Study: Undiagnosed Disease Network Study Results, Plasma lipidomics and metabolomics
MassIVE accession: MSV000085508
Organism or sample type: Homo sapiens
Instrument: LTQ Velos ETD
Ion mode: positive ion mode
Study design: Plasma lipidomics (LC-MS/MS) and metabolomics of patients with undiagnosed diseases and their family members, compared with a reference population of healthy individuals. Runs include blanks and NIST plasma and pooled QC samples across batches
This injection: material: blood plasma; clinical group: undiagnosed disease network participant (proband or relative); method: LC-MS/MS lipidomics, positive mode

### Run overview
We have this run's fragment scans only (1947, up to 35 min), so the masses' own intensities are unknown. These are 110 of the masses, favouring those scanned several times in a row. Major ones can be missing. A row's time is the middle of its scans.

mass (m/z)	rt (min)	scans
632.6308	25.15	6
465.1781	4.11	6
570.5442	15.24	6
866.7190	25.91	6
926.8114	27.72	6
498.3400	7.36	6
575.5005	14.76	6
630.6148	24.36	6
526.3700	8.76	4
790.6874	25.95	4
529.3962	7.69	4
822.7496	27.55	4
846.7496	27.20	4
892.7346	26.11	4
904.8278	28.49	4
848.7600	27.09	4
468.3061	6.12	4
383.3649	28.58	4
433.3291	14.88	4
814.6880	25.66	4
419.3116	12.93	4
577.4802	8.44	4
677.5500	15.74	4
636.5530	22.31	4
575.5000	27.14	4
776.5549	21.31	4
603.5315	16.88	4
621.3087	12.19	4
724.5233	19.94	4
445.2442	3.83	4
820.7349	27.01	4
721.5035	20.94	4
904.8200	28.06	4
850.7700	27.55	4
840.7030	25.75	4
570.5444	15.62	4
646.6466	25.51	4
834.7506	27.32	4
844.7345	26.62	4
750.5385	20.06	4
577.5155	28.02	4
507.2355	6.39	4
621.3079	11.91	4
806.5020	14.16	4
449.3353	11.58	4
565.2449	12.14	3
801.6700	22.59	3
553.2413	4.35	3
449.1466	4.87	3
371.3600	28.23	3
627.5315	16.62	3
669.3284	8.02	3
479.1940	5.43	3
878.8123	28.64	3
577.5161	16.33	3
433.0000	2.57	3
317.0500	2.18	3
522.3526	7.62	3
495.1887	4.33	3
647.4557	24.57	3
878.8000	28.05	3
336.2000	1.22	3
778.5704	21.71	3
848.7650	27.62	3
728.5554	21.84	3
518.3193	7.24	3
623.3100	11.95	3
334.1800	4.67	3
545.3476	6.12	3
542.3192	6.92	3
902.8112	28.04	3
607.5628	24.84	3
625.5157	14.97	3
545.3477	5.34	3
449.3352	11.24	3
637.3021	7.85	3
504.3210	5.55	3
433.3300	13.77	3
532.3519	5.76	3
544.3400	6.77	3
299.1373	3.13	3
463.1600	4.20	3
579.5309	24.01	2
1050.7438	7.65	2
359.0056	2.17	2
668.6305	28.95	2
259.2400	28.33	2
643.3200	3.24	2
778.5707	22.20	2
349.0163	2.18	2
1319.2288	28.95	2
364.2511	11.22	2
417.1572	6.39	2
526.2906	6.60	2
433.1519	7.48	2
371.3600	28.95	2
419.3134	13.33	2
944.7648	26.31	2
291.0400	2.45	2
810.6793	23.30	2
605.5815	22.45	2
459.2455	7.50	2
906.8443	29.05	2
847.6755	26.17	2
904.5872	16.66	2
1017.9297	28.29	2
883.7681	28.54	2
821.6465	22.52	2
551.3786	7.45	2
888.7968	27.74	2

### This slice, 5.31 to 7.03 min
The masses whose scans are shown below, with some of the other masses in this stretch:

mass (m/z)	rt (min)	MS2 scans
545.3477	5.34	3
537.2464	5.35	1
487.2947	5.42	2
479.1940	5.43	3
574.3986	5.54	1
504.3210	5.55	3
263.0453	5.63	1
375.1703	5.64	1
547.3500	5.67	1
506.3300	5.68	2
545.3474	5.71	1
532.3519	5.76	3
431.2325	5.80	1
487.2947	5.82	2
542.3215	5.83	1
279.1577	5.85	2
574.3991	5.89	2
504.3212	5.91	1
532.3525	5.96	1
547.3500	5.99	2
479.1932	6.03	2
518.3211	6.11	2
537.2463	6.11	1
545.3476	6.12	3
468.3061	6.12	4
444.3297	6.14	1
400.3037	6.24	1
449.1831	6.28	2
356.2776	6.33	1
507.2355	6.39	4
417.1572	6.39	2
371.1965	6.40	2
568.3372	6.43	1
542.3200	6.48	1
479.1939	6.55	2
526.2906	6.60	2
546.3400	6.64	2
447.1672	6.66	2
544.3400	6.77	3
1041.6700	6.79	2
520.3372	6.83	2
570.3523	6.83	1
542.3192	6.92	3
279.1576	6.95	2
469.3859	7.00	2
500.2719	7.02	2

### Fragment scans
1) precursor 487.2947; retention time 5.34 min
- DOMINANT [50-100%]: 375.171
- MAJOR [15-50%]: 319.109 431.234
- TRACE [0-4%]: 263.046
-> Tentatively CC(C)(C)c1cc2c(c(C(C)(C)C)c1)OP(=O)(O)Oc1c(cc(C(C)(C)C)cc1C(C)(C)C)C2 (C29H43O4P, [M+H]+). Confidence 0.54.
Structure candidates for C29H43O4P [M+H]+, most likely first:
  0.54 CC(C)(C)c1cc2c(c(C(C)(C)C)c1)OP(=O)(O)Oc1c(cc(C(C)(C)C)cc1C(C)(C)C)C2
  0.04 CC(C)(C)c1ccc2c(C(C)(C)C)c1Cc1c(C(C)(C)C)ccc(c1C(C)(C)C)OP(=O)(O)O2
  0.04 COP1(=O)Oc2c(cc(C(C)(C)C)cc2C(C)(C)C)-c2cc(C(C)(C)C)cc(C(C)(C)C)c2O1
  0.04 CC(C)(C)c1cc2c(c(C(C)(C)C)c1)Cc1c(cc(C(C)(C)C)cc1C(C)(C)C)OP(=O)(O)O2
  0.34 none of these
Assigned peaks:
  431.234 C25H36O4P+
  375.171 C21H28O4P+
  319.109 C17H20O4P+

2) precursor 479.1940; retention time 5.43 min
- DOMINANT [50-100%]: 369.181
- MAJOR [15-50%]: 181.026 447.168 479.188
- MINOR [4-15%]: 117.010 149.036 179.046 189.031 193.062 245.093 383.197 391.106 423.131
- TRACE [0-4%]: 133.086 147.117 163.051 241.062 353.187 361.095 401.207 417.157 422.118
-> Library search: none. Ranked ion formulas (unconfirmed): C21H37O8P2+ 0.09. Neutral losses: CH4O to 447.168.

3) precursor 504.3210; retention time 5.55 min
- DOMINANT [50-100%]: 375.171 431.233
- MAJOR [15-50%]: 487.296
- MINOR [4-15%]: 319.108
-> Tentative composition C29H47NO4P+. Confidence 0.59.
Structure candidates for C29H43O4P [M+NH4]+, most likely first:
  0.47 CC(C)(C)c1cc2c(c(C(C)(C)C)c1)OP(=O)(O)Oc1c(cc(C(C)(C)C)cc1C(C)(C)C)C2
  0.53 none of these
Assigned peaks:
  487.296 C29H44O4P+
  431.233 C25H36O4P+
  375.171 C21H28O4P+
  319.108 C17H20O4P+

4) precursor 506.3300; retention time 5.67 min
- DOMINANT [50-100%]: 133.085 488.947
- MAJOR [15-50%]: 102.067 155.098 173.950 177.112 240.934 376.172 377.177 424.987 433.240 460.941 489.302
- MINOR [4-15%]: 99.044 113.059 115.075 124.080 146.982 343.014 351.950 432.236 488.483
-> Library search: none. No formula scored well. By mass alone: 133.085 C6H13O3+, 115.075 C6H11O2+, 113.059 C6H9O2+, 99.044 C5H7O2+.

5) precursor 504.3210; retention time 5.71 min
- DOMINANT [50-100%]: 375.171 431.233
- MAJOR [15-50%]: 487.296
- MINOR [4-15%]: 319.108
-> Tentative composition C29H47NO4P+. Confidence 0.59.
Structure candidates for C29H43O4P [M+NH4]+, most likely first:
  0.47 CC(C)(C)c1cc2c(c(C(C)(C)C)c1)OP(=O)(O)Oc1c(cc(C(C)(C)C)cc1C(C)(C)C)C2
  0.53 none of these
Assigned peaks:
  487.296 C29H44O4P+
  431.233 C25H36O4P+
  375.171 C21H28O4P+
  319.108 C17H20O4P+

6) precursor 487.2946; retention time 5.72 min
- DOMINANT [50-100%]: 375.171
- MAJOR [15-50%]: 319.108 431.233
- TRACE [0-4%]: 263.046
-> Tentatively CC(C)(C)c1cc2c(c(C(C)(C)C)c1)OP(=O)(O)Oc1c(cc(C(C)(C)C)cc1C(C)(C)C)C2 (C29H43O4P, [M+H]+). Confidence 0.54. Likely class: Organic phosphoric acids and derivatives.
Structure candidates for C29H43O4P [M+H]+, most likely first:
  0.54 CC(C)(C)c1cc2c(c(C(C)(C)C)c1)OP(=O)(O)Oc1c(cc(C(C)(C)C)cc1C(C)(C)C)C2
  0.04 CC(C)(C)c1ccc2c(C(C)(C)C)c1Cc1c(C(C)(C)C)ccc(c1C(C)(C)C)OP(=O)(O)O2
  0.04 COP1(=O)Oc2c(cc(C(C)(C)C)cc2C(C)(C)C)-c2cc(C(C)(C)C)cc(C(C)(C)C)c2O1
  0.04 CC(C)(C)c1cc2c(c(C(C)(C)C)c1)Cc1c(cc(C(C)(C)C)cc1C(C)(C)C)OP(=O)(O)O2
  0.34 none of these
Assigned peaks:
  431.233 C25H36O4P+
  375.171 C21H28O4P+
  319.108 C17H20O4P+

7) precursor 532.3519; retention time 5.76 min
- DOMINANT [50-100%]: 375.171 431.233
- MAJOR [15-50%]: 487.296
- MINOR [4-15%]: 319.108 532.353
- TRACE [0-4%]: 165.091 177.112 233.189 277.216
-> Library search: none. Ranked ion formulas (unconfirmed): C31H51NO4P+ 0.47. Neutral losses: C2H7N to 487.296.

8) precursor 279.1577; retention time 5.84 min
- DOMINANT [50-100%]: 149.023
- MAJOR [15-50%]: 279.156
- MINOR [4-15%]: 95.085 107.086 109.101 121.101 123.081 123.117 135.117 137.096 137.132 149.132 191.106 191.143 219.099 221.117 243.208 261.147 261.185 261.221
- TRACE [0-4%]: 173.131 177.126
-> Ion C16H23O4+, likely [M+H]+ of C16H22O4; structure open. Confidence 1.00.
Structure candidates for C16H22O4 [M+H]+, most likely first:
  0.19 Dibutyl phthalate, CCCCOC(=O)c1ccccc1C(=O)OCCCC
  0.81 none of these
Assigned peaks:
  279.156 C16H23O4+ (precursor)
  221.117 C13H17O3+
  191.143 C13H19O+
  191.106 C12H15O2+
  149.132 C11H17+
  149.023 C8H5O3+
  137.132 C10H17+
  137.096 C9H13O+
  135.117 C10H15+
  123.117 C9H15+
  123.081 C8H11O+
  121.101 C9H13+
  109.101 C8H13+
  107.086 C8H11+
  95.085 C7H11+

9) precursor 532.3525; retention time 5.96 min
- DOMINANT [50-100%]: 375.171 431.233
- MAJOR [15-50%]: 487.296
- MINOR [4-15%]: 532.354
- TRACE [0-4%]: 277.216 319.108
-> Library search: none. Ranked ion formulas (unconfirmed): C31H51NO4P+ 0.42. Neutral losses: C2H7N to 487.296.

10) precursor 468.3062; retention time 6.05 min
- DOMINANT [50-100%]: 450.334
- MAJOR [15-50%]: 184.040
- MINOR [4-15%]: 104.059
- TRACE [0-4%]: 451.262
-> Tentative composition C22H47NO7P+. Much of the strong signal is not assigned to this ion.

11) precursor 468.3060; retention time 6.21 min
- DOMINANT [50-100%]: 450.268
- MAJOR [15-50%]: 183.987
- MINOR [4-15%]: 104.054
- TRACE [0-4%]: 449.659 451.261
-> Tentative composition C22H47NO7P+. Much of the strong signal is not assigned to this ion.

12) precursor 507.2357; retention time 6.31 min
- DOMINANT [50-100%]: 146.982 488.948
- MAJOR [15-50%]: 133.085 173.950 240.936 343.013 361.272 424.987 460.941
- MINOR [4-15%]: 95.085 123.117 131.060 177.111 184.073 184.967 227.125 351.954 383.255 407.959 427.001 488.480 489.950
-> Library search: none. No formula scored well. By mass alone: 133.085 C6H13O3+, 131.060 C8H7N2+, 123.117 C9H15+, 95.085 C7H11+.

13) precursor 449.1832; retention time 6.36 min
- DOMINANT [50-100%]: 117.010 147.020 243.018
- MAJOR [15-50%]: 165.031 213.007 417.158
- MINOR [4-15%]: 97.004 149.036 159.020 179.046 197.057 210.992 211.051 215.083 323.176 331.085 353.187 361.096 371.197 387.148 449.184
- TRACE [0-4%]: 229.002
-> Tentative composition C20H35O7P2+. Confidence 0.58.
Assigned peaks:
  449.184 C20H35O7P2+ (precursor)
  417.158 C19H31O6P2+
  387.148 C18H29O5P2+
  361.096 C15H23O6P2+
  353.187 C19H30O4P+
  331.085 C14H21O5P2+
  323.176 C18H28O3P+
  243.018 C6H13O6P2+
  215.083 C10H16O3P+
  213.007 C5H11O5P2+
  211.051 C10H12O3P+
  210.992 C5H9O5P2+
  179.046 C6H12O4P+
  165.031 C5H10O4P+
  159.020 C6H8O3P+
  149.036 C5H10O3P+
  147.020 C5H8O3P+
  97.004 CH6O3P+

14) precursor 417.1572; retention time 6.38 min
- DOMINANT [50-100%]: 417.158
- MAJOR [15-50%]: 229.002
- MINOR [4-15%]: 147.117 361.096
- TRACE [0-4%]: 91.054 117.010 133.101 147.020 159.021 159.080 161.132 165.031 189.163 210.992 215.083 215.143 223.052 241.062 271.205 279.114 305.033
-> [M+H]+ of C19H30O6P2; a weak lead is CC(C)(C)c1ccc(OP2OCC3(COP(O)OC3)CO2)c(C(C)(C)C)c1 or something close to it. Confidence 0.51.
Structure candidates for C19H30O6P2 [M+H]+, most likely first:
  0.35 CC(C)(C)c1ccc(OP2OCC3(COP(O)OC3)CO2)c(C(C)(C)C)c1
  0.65 none of these
Assigned peaks:
  417.158 C19H31O6P2+ (precursor)
  361.096 C15H23O6P2+
  305.033 C11H15O6P2+
  279.114 C15H20O3P+
  229.002 C5H11O6P2+
  223.052 C11H12O3P+
  215.143 C15H19O+
  215.083 C10H16O3P+
  210.992 C5H9O5P2+
  189.163 C14H21+
  161.132 C12H17+
  159.080 C11H11O+
  147.117 C11H15+
  147.020 C5H8O3P+
  91.054 C7H7+

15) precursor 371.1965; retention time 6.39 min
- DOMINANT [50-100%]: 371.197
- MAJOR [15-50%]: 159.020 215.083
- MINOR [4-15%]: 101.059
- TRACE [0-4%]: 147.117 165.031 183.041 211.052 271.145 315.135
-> Reads as metal adduct ion. Confidence 0.51.

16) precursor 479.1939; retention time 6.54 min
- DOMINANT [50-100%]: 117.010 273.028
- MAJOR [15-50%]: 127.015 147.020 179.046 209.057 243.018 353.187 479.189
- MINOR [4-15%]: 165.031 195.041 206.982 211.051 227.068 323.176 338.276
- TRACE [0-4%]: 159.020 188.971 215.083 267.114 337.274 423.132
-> Ion C21H37O8P2+, likely [M+H]+ of C21H36O8P2; structure open. Confidence 0.81.
Structure candidates for C21H36O8P2 [M+H]+, most likely first:
  0.13 COP(=O)(OC)OCC1(CO)COP(Oc2ccc(C(C)(C)C)cc2C(C)(C)C)OC1 (in silico)
  0.87 none of these
Assigned peaks:
  479.189 C21H37O8P2+ (precursor)
  353.187 C19H30O4P+
  323.176 C18H28O3P+
  273.028 C7H15O7P2+
  243.018 C6H13O6P2+
  211.051 C10H12O3P+
  209.057 C7H14O5P+
  206.982 C2H9O7P2+
  195.041 C6H12O5P+
  179.046 C6H12O4P+
  165.031 C5H10O4P+
  147.020 C5H8O3P+
  127.015 C2H8O4P+

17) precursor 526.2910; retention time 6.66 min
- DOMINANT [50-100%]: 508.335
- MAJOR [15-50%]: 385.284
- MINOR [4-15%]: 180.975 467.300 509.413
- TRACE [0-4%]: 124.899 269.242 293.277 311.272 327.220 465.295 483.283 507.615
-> Tentative composition C27H45NO7P+. A better scan would help confirm this.

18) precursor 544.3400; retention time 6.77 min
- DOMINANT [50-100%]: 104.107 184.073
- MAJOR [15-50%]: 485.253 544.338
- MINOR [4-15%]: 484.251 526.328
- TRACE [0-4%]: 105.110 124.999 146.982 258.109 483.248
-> Likely the lipid LPC 20:4 (C28H50NO7P, [M+H]+). Confidence 0.75.
Assigned peaks:
  544.338 C28H51NO7P+ (precursor)
  526.328 C28H49NO6P+
  184.073 C5H15NO4P+
  104.107 C5H14NO+

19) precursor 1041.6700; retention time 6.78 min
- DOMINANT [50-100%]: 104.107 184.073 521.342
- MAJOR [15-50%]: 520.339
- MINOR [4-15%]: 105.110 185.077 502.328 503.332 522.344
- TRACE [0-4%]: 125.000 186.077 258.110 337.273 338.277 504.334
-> Tentative composition C52H101N2O14P2+. The selected precursor is its M+2 isotope peak. Confidence 0.74.

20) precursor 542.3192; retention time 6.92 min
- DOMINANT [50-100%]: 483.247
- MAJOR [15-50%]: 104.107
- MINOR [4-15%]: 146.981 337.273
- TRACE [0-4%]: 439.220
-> Ion C26H50NNaO7P+, likely [M+Na]+ of C26H50NO7P; structure open. Confidence 0.99.
Assigned peaks:
  483.247 C23H41NaO7P+
  337.273 C21H37O3+
  146.981 C2H5NaO4P+
  104.107 C5H14NO+

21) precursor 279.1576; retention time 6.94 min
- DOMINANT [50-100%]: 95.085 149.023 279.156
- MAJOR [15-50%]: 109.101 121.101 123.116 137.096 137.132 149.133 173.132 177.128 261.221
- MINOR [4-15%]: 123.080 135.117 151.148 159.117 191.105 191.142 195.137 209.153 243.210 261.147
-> Ion C16H23O4+, likely [M+H]+ of C16H22O4; structure open. Confidence 0.93. Likely class: Benzene and substituted derivatives.
Structure candidates for C16H22O4 [M+H]+, most likely first:
  0.20 Dibutyl phthalate, CCCCOC(=O)c1ccccc1C(=O)OCCCC
  0.11 Diisobutyl phthalate, CC(C)COC(=O)c1ccccc1C(=O)OCC(C)C
  0.06 MEHP, CCCCC(CC)COC(=O)c1ccccc1C(=O)O
  0.04 Octyl hydrogen phthalate, CCCCCCCCOC(=O)c1ccccc1C(=O)O
  0.59 none of these
Assigned peaks:
  279.156 C16H23O4+ (precursor)
  261.147 C16H21O3+
  209.153 C13H21O2+
  195.137 C12H19O2+
  191.142 C13H19O+
  177.128 C12H17O+
  173.132 C13H17+
  159.117 C12H15+
  151.148 C11H19+
  149.133 C11H17+
  149.023 C8H5O3+
  137.132 C10H17+
  137.096 C9H13O+
  135.117 C10H15+
  123.116 C9H15+
  123.080 C8H11O+
  121.101 C9H13+
  109.101 C8H13+
  95.085 C7H11+

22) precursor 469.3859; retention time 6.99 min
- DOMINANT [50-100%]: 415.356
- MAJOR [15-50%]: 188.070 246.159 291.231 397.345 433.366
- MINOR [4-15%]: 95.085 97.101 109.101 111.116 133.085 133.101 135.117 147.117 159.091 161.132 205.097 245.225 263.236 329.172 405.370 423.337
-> Tentative composition C28H53O5+. Confidence 0.71.
Assigned peaks:
  433.366 C28H49O3+
  415.356 C28H47O2+
  405.370 C27H49O2+
  397.345 C28H45O+
  263.236 C18H31O+
  245.225 C18H29+
  161.132 C12H17+
  147.117 C11H15+
  135.117 C10H15+
  133.101 C10H13+
  111.116 C8H15+
  109.101 C8H13+
  97.101 C7H13+
  95.085 C7H11+

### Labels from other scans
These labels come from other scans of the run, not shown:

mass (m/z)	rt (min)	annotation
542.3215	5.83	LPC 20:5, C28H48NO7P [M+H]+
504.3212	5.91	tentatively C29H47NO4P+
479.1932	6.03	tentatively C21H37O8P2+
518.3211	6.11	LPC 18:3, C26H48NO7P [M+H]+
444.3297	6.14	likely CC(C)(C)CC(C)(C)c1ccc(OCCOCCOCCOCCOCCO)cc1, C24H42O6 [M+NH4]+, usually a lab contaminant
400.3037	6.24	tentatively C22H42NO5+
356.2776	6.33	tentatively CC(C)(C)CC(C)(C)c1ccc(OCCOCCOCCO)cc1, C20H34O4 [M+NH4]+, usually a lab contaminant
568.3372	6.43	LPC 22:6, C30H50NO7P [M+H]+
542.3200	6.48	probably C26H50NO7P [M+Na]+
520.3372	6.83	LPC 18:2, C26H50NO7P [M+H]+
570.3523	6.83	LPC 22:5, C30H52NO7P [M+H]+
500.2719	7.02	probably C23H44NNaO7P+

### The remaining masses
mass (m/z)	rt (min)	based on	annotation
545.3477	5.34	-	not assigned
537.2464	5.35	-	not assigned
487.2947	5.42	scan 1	tentatively CC(C)(C)c1cc2c(c(C(C)(C)C)c1)OP(=O)(O)Oc1c(cc(C(C)(C)C)cc1C(C)(C)C)C2, C29H43O4P [M+H]+, usually a lab contaminant
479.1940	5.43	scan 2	not assigned
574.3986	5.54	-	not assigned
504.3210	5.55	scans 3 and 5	tentatively C29H47NO4P+
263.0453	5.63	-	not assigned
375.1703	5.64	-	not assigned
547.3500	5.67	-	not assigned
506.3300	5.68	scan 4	not assigned
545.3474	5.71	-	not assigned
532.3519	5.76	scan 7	not assigned
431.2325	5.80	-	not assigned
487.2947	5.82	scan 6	tentatively CC(C)(C)c1cc2c(c(C(C)(C)C)c1)OP(=O)(O)Oc1c(cc(C(C)(C)C)cc1C(C)(C)C)C2, C29H43O4P [M+H]+, usually a lab contaminant
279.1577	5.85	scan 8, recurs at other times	probably C16H22O4 [M+H]+ (perhaps background, or a peak's tail)
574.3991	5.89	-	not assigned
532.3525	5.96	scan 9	not assigned
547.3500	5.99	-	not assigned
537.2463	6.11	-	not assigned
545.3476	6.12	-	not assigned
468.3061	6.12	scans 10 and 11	tentatively C22H47NO7P+ (the spectrum may be mixed)
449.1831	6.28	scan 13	tentatively C20H35O7P2+
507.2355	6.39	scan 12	not assigned
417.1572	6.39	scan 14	tentatively CC(C)(C)c1ccc(OP2OCC3(COP(O)OC3)CO2)c(C(C)(C)C)c1 or an isomer, C19H30O6P2 [M+H]+, usually a lab contaminant
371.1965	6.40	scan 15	probably a metal adduct ion
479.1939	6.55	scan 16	probably C21H36O8P2 [M+H]+
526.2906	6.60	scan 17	tentatively C27H45NO7P+
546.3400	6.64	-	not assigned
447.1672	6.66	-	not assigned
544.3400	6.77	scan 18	likely LPC 20:4, C28H50NO7P [M+H]+
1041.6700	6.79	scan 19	perhaps an isotope peak of C52H101N2O14P2+
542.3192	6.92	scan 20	probably C26H50NO7P [M+Na]+
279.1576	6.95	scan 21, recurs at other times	probably C16H22O4 [M+H]+ (perhaps background, or a peak's tail)
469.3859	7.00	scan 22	tentatively C28H53O5+